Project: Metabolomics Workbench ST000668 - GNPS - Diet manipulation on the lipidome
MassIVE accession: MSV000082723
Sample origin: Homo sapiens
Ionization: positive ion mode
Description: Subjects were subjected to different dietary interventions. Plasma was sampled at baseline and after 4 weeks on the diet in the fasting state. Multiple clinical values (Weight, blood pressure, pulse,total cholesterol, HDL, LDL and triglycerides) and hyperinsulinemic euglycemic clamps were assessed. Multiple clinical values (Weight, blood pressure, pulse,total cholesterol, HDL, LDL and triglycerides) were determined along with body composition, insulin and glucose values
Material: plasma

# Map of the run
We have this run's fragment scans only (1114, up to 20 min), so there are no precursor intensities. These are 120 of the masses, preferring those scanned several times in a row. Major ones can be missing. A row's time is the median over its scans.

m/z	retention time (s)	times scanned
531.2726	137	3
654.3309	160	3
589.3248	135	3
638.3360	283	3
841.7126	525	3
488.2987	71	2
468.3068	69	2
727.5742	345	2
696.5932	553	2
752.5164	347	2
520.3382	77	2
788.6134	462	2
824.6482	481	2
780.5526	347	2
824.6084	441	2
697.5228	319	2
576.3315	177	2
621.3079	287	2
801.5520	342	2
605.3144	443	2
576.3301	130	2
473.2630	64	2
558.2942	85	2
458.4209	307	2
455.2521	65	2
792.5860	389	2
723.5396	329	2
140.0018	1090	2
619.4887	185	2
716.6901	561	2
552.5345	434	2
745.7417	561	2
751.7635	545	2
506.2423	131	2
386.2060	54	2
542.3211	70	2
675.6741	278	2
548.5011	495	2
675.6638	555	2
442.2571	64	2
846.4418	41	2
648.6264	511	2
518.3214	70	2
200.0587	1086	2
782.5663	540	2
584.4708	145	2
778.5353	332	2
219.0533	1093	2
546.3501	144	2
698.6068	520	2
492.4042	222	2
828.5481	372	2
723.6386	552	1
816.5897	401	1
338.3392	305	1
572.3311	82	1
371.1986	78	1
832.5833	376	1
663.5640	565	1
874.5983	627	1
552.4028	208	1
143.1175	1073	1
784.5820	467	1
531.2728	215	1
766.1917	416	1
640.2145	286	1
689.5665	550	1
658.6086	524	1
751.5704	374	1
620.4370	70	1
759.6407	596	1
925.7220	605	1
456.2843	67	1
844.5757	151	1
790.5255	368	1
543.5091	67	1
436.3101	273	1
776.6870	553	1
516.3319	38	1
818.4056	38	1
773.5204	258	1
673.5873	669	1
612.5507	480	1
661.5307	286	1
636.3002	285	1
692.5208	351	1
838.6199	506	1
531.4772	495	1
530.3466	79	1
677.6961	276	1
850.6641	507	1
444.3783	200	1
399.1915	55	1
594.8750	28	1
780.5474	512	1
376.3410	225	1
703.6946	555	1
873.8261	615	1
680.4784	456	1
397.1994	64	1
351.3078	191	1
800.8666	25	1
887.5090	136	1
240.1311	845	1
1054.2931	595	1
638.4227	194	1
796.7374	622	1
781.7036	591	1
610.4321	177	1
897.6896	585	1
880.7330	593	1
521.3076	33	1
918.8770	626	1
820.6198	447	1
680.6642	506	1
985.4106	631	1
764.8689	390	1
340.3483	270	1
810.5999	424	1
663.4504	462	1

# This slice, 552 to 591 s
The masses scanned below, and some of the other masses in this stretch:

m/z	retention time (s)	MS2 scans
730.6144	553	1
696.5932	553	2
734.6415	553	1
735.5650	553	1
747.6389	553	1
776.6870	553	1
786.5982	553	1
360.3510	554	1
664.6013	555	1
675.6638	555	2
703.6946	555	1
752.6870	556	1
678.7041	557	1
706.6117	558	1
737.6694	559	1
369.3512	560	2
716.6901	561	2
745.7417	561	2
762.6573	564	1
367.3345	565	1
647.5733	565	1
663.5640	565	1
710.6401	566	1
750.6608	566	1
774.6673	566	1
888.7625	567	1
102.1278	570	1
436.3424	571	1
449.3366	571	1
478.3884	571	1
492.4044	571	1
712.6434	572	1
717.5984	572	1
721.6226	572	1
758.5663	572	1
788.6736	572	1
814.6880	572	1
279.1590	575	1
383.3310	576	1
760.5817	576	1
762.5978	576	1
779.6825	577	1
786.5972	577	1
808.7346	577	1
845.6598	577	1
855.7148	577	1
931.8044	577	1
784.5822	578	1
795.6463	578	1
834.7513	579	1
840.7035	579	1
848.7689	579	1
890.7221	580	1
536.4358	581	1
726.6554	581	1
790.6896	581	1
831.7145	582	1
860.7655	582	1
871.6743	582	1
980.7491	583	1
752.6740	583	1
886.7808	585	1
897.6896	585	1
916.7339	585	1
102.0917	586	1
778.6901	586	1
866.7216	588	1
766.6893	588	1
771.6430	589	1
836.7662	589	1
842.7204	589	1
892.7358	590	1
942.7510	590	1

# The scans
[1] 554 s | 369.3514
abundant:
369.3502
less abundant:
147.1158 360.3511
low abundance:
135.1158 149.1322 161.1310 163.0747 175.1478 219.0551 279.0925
Composition C27H45+; not identified further. May be an in-source fragment. Estimated probability 0.99.
Annotated peaks: 369.3502 precursor; 175.1478 C13H19+; 161.1310 C12H17+; 149.1322 C11H17+; 147.1158 C11H15+; 135.1158 C10H15+

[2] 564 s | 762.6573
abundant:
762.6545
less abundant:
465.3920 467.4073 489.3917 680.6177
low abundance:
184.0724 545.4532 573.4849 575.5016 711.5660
Formula only (level 4): ion C47H88NO6+; adduct uncertain.
Annotated peaks: 762.6545 precursor; 680.6177 C42H82NO5+ (C5H6O lost); 575.5016 C37H67O4+; 573.4849 C37H65O4+; 545.4532 C35H61O4+; 489.3917 C31H53O4+; 467.4073 C29H55O4+; 465.3920 C29H53O4+

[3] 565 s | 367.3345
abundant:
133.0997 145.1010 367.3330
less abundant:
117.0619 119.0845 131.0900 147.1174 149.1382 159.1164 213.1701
Composition C27H43+; not identified further.

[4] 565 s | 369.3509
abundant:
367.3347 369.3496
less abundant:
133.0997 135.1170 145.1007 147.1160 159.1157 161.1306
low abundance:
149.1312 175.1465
Composition C27H45+; not identified further.

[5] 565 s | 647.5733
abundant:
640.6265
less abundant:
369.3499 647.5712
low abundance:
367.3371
Best ion formula, uncertain: C45H75O2+. Much of the strong signal is not assigned to this ion.

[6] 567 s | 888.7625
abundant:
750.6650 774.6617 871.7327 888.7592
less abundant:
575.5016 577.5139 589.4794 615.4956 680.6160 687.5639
Best ion formula, uncertain: C55H102NO7+. Estimated probability 0.77.
Annotated peaks: 888.7592 precursor; 871.7327 C55H99O7+ (NH3 lost); 774.6617 C48H88NO6+; 680.6160 C42H82NO5+; 615.4956 C39H67O5+; 589.4794 C37H65O5+; 577.5139 C37H69O4+; 575.5016 C37H67O4+

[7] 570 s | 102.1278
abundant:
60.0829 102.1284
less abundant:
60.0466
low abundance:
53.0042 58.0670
Best ion formula, uncertain: C6H16N+.

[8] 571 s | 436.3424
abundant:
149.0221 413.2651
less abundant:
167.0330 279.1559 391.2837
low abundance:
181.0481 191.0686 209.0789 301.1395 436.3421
Likely formula C26H42O4 ([M+NH4]+, ion C26H46NO4+). Estimated probability 0.81. Class: Benzene and substituted derivatives. A better scan would help confirm this.
Annotated peaks: 436.3421 precursor; 391.2837 C24H39O4+ (C2H7N lost); 209.0789 C11H13O4+; 191.0686 C11H11O3+; 167.0330 C8H7O4+; 149.0221 C8H5O3+
Chance of each structure for C26H42O4 [M+NH4]+: Dinonyl phthalate, CCCCCCCCCOC(=O)c1ccccc1C(=O)OCCCCCCCCC 0.09; Octyl decyl phthalate, CCCCCCCCCCOC(=O)c1ccccc1C(=O)OCCCCCCCC 0.04; 1-O-heptyl 2-O-undecyl benzene-1,2-dicarboxylate, CCCCCCCCCCCOC(=O)c1ccccc1C(=O)OCCCCCCC 0.03; bis(2-ethylheptyl) benzene-1,2-dicarboxylate, CCCCCC(CC)COC(=O)c1ccccc1C(=O)OCC(CC)CCCCC 0.03; none of these 0.81

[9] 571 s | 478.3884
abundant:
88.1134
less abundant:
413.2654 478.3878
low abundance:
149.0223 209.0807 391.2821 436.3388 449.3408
Best ion formula, uncertain: C29H52NO4+. A better scan would help confirm this.

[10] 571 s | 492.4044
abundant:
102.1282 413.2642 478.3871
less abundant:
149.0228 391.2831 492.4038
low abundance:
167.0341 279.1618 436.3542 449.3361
Best ion formula, uncertain: C30H54NO4+. Estimated probability 0.50.
Annotated peaks: 492.4038 precursor; 478.3871 C29H52NO4+ (CH2 lost); 391.2831 C24H39O4+; 167.0341 C8H7O4+; 149.0228 C8H5O3+; 102.1282 C6H16N+

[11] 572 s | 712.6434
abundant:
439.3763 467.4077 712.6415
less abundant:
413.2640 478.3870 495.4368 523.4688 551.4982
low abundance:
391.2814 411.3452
[M+NH4]+ of TG 40:0, C43H82O6 (rule-based lipid annotation).
Annotated peaks: 712.6415 precursor; 523.4688 C33H63O4+; 495.4368 C31H59O4+; 467.4077 C29H55O4+; 439.3763 C27H51O4+; 411.3452 C25H47O4+; 391.2814 C24H39O4+

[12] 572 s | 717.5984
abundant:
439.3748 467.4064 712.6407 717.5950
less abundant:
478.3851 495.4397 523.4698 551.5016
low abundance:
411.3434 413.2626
Comes out with scan 11, and together they fit one molecule, C43H82O6, as [M+NH4]+ there and [M+Na]+ here. The ion is then C43H82NaO6+.

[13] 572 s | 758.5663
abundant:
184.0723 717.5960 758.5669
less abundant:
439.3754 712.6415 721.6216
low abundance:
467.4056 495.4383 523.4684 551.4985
phosphatidylcholine; PC 34:2; C42H80NO8P; [M+H]+. Sum composition; the individual chains are not resolved.
Annotated peaks: 758.5669 precursor; 551.4985 C35H67O4+; 523.4684 C33H63O4+; 495.4383 C31H59O4+; 467.4056 C29H55O4+; 439.3754 C27H51O4+; 184.0723 C5H15NO4P+

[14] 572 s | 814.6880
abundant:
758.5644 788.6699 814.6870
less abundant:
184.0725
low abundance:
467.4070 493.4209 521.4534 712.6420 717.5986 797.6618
Best ion formula, uncertain: C51H92NO6+. Estimated probability 0.84.
Annotated peaks: 814.6870 precursor; 797.6618 C51H89O6+ (NH3 lost); 788.6699 C49H90NO6+ (C2H2 lost); 717.5986 C45H81O6+ (C6H11N lost); 712.6420 C43H86NO6+; 521.4534 C33H61O4+; 493.4209 C31H57O4+; 467.4070 C29H55O4+

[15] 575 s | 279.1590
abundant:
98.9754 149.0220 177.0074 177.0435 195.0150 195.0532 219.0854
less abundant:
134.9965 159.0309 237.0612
Composition C16H23O4+; not identified further. Much of the strong signal is not assigned to this ion.

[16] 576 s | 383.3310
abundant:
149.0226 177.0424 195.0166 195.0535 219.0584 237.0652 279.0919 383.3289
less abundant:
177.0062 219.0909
Best ion formula, uncertain: C27H43O+. May be an in-source fragment. Much of the strong signal is not assigned to this ion.

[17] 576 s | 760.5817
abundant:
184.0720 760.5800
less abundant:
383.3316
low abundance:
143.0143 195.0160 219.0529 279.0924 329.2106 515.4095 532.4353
[M+H]+ of PC 34:1, C42H82NO8P (rule-based lipid annotation).
Annotated peaks: 760.5800 precursor; 383.3316 C27H43O+; 329.2106 C21H29O3+; 195.0160 C8H5NO5+•; 184.0720 C5H15NO4P+

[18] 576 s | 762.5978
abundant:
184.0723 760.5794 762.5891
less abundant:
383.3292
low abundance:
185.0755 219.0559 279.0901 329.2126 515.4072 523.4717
Best ion formula, uncertain: C42H85NO8P+.

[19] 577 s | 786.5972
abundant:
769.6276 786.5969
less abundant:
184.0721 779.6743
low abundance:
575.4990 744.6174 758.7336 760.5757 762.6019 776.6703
Best ion formula, uncertain: C44H85NO8P+.

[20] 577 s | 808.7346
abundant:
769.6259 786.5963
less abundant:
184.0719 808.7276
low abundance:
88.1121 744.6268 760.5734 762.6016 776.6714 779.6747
Best ion formula, uncertain: C50H98NO6+. A better scan would help confirm this. Much of the strong signal is not assigned to this ion.

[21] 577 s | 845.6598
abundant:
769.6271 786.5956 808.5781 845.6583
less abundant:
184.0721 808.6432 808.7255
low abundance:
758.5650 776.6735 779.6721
Best ion formula, uncertain: C53H90NaO6+. Another ion of the same compound would help confirm this. Much of the strong signal is not assigned to this ion.

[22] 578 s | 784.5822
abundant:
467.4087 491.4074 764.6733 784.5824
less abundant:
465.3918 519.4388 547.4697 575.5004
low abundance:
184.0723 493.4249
Best ion formula, uncertain: C44H83NO8P+. A better scan would help confirm this. Estimated probability 0.70.
Annotated peaks: 784.5824 precursor; 575.5004 C37H67O4+; 547.4697 C35H63O4+; 519.4388 C33H59O4+; 493.4249 C31H57O4+; 491.4074 C31H55O4+; 467.4087 C29H55O4+; 465.3918 C29H53O4+; 184.0723 C5H15NO4P+

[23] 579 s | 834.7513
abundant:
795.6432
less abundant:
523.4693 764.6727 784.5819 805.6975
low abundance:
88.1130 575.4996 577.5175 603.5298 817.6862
Best ion formula, uncertain: C52H100NO6+. Much of the strong signal is not assigned to this ion.

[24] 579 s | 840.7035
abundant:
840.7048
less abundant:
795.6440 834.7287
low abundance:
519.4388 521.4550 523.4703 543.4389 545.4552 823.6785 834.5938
Composition C53H94NO6+; not identified further. Estimated probability 0.96.
Annotated peaks: 840.7048 precursor; 823.6785 C53H91O6+ (NH3 lost); 795.6440 C51H87O6+ (C2H7N lost); 545.4552 C35H61O4+; 543.4389 C35H59O4+; 523.4703 C33H63O4+; 521.4550 C33H61O4+; 519.4388 C33H59O4+

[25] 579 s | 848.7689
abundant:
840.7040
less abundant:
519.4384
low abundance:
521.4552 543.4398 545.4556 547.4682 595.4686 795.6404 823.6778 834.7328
Best ion formula, uncertain: C53H102NO6+. Much of the strong signal is not assigned to this ion.

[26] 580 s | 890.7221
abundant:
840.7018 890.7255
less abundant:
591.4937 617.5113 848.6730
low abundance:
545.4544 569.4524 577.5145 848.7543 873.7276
Best ion formula, uncertain: C57H96NO6+. Estimated probability 0.89.
Annotated peaks: 890.7255 precursor; 848.6730 C54H90NO6+ (C3H6 lost); 840.7018 C53H94NO6+ (C4H2 lost); 617.5113 C39H69O5+; 591.4937 C37H67O5+; 577.5145 C37H69O4+; 569.4524 C37H61O4+; 545.4544 C35H61O4+

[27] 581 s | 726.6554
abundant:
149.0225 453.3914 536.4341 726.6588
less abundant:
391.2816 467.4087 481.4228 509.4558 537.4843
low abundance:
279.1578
Level 3: TG 41:0 | C44H84O6 | [M+NH4]+.
Annotated peaks: 726.6588 precursor; 537.4843 C34H65O4+; 509.4558 C32H61O4+; 481.4228 C30H57O4+; 467.4087 C29H55O4+; 453.3914 C28H53O4+; 391.2816 C24H39O4+; 279.1578 C16H23O4+; 149.0225 C8H5O3+

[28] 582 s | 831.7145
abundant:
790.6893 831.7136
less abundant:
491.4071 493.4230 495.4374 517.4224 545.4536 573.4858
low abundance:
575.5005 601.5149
Best ion formula, uncertain: C51H95N2O6+. Another ion of the same compound would help confirm this. Estimated probability 0.77.
Annotated peaks: 831.7136 precursor; 790.6893 C49H92NO6+ (C2H3N lost); 573.4858 C37H65O4+; 495.4374 C31H59O4+; 493.4230 C31H57O4+

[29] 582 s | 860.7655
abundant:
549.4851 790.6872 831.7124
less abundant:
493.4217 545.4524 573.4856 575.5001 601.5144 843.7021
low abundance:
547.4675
Best ion formula, uncertain: C54H102NO6+. Estimated probability 0.71.
Annotated peaks: 790.6872 C49H92NO6+ (C5H10 lost); 601.5144 C39H69O4+; 575.5001 C37H67O4+; 573.4856 C37H65O4+; 549.4851 C35H65O4+; 547.4675 C35H63O4+; 545.4524 C35H61O4+; 493.4217 C31H57O4+

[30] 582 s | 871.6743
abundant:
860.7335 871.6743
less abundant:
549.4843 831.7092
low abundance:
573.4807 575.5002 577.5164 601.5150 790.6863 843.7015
Best ion formula, uncertain: C55H92NaO6+. Another ion of the same compound would help confirm this.

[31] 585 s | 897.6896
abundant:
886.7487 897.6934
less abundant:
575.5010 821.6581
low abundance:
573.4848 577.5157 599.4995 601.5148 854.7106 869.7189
Composition C57H94NaO6+; not identified further. Another ion of the same compound would help confirm this.

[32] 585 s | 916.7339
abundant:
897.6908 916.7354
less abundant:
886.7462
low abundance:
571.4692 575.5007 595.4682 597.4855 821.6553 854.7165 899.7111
Composition C59H98NO6+; not identified further. Much of the strong signal is not assigned to this ion.

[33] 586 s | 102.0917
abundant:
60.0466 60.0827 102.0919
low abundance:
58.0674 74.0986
Best ion formula, uncertain: C5H12NO+.

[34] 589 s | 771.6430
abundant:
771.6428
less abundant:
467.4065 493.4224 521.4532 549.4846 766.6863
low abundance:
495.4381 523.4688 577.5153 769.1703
Best ion formula, uncertain: C47H88NaO6+. Another ion of the same compound would help confirm this. Estimated probability 0.87.

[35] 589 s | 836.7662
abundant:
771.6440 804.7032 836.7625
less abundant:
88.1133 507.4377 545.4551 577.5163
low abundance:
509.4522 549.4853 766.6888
Best ion formula, uncertain: C52H102NO6+. Much of the strong signal is not assigned to this ion.

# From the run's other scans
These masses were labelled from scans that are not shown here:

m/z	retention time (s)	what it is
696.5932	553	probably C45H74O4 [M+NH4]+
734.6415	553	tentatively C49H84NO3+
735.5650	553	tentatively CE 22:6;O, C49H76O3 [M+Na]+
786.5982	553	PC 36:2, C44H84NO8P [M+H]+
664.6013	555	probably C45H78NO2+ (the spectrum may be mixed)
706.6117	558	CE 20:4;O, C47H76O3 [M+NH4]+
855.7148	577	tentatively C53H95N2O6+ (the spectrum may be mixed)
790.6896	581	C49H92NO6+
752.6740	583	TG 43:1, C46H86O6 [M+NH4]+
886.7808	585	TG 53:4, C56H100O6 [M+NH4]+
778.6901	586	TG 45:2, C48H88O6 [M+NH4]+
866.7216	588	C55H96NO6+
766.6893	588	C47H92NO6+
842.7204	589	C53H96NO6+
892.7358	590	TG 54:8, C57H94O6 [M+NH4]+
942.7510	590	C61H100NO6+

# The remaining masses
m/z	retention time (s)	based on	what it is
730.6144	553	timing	probably [M+NH4]+ of the molecule that gives 735.5650 (tentatively CE 22:6;O)
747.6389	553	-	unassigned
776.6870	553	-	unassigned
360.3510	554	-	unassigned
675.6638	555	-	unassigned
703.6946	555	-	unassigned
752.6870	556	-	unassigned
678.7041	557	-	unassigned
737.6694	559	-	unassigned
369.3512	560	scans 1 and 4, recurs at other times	C27H45+ (perhaps background, or a peak's tail)
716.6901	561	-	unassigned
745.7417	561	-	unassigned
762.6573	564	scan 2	C47H88NO6+
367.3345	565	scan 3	probably C27H43+
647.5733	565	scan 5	tentatively C45H75O2+ (the spectrum may be mixed)
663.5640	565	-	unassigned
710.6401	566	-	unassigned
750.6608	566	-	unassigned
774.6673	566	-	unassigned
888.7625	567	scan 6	tentatively C55H102NO7+
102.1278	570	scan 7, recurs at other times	tentatively C6H16N+ (perhaps background, or a peak's tail)
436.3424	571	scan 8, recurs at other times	probably C26H42O4 [M+NH4]+ (perhaps background, or a peak's tail)
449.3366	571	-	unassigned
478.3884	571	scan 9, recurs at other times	tentatively C29H52NO4+ (perhaps background, or a peak's tail)
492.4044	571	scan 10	tentatively C30H54NO4+
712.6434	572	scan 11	TG 40:0, C43H82O6 [M+NH4]+
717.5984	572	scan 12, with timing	probably [M+Na]+ of the molecule that gives 712.6434 (TG 40:0)
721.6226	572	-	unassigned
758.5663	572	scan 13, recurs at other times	PC 34:2, C42H80NO8P [M+H]+ (perhaps background, or a peak's tail)
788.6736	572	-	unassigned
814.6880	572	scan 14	tentatively C51H92NO6+
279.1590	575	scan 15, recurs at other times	probably C16H23O4+ (the spectrum may be mixed) (perhaps background, or a peak's tail)
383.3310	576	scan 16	tentatively C27H43O+ (the spectrum may be mixed)
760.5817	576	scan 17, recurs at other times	PC 34:1, C42H82NO8P [M+H]+ (perhaps background, or a peak's tail)
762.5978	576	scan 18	tentatively C42H85NO8P+
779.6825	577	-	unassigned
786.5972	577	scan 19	tentatively C44H85NO8P+
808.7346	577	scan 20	tentatively C50H98NO6+ (the spectrum may be mixed)
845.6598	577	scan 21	tentatively C53H90NaO6+ (the spectrum may be mixed)
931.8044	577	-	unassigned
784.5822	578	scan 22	tentatively C44H83NO8P+
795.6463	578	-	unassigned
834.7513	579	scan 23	tentatively C52H100NO6+ (the spectrum may be mixed)
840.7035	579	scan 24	C53H94NO6+
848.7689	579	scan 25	tentatively C53H102NO6+ (the spectrum may be mixed)
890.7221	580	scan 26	tentatively C57H96NO6+
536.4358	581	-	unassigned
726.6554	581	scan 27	TG 41:0, C44H84O6 [M+NH4]+
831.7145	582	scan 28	tentatively C51H95N2O6+
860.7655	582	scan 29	tentatively C54H102NO6+
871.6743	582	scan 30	tentatively C55H92NaO6+
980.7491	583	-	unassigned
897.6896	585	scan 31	probably C57H94NaO6+
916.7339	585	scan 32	probably C59H98NO6+ (the spectrum may be mixed)
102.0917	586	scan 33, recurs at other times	tentatively C5H12NO+ (perhaps background, or a peak's tail)
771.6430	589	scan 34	tentatively C47H88NaO6+
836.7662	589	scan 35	tentatively C52H102NO6+ (the spectrum may be mixed)

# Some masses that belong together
- At 553 s, 2 masses probably come from one molecule, tentatively CE 22:6;O (C49H76O3): 735.5650 [M+Na]+ and 730.6144 [M+NH4]+.
- At 572 s, 2 masses probably come from one molecule, TG 40:0 (C43H82O6): 712.6434 [M+NH4]+ and 717.5984 [M+Na]+.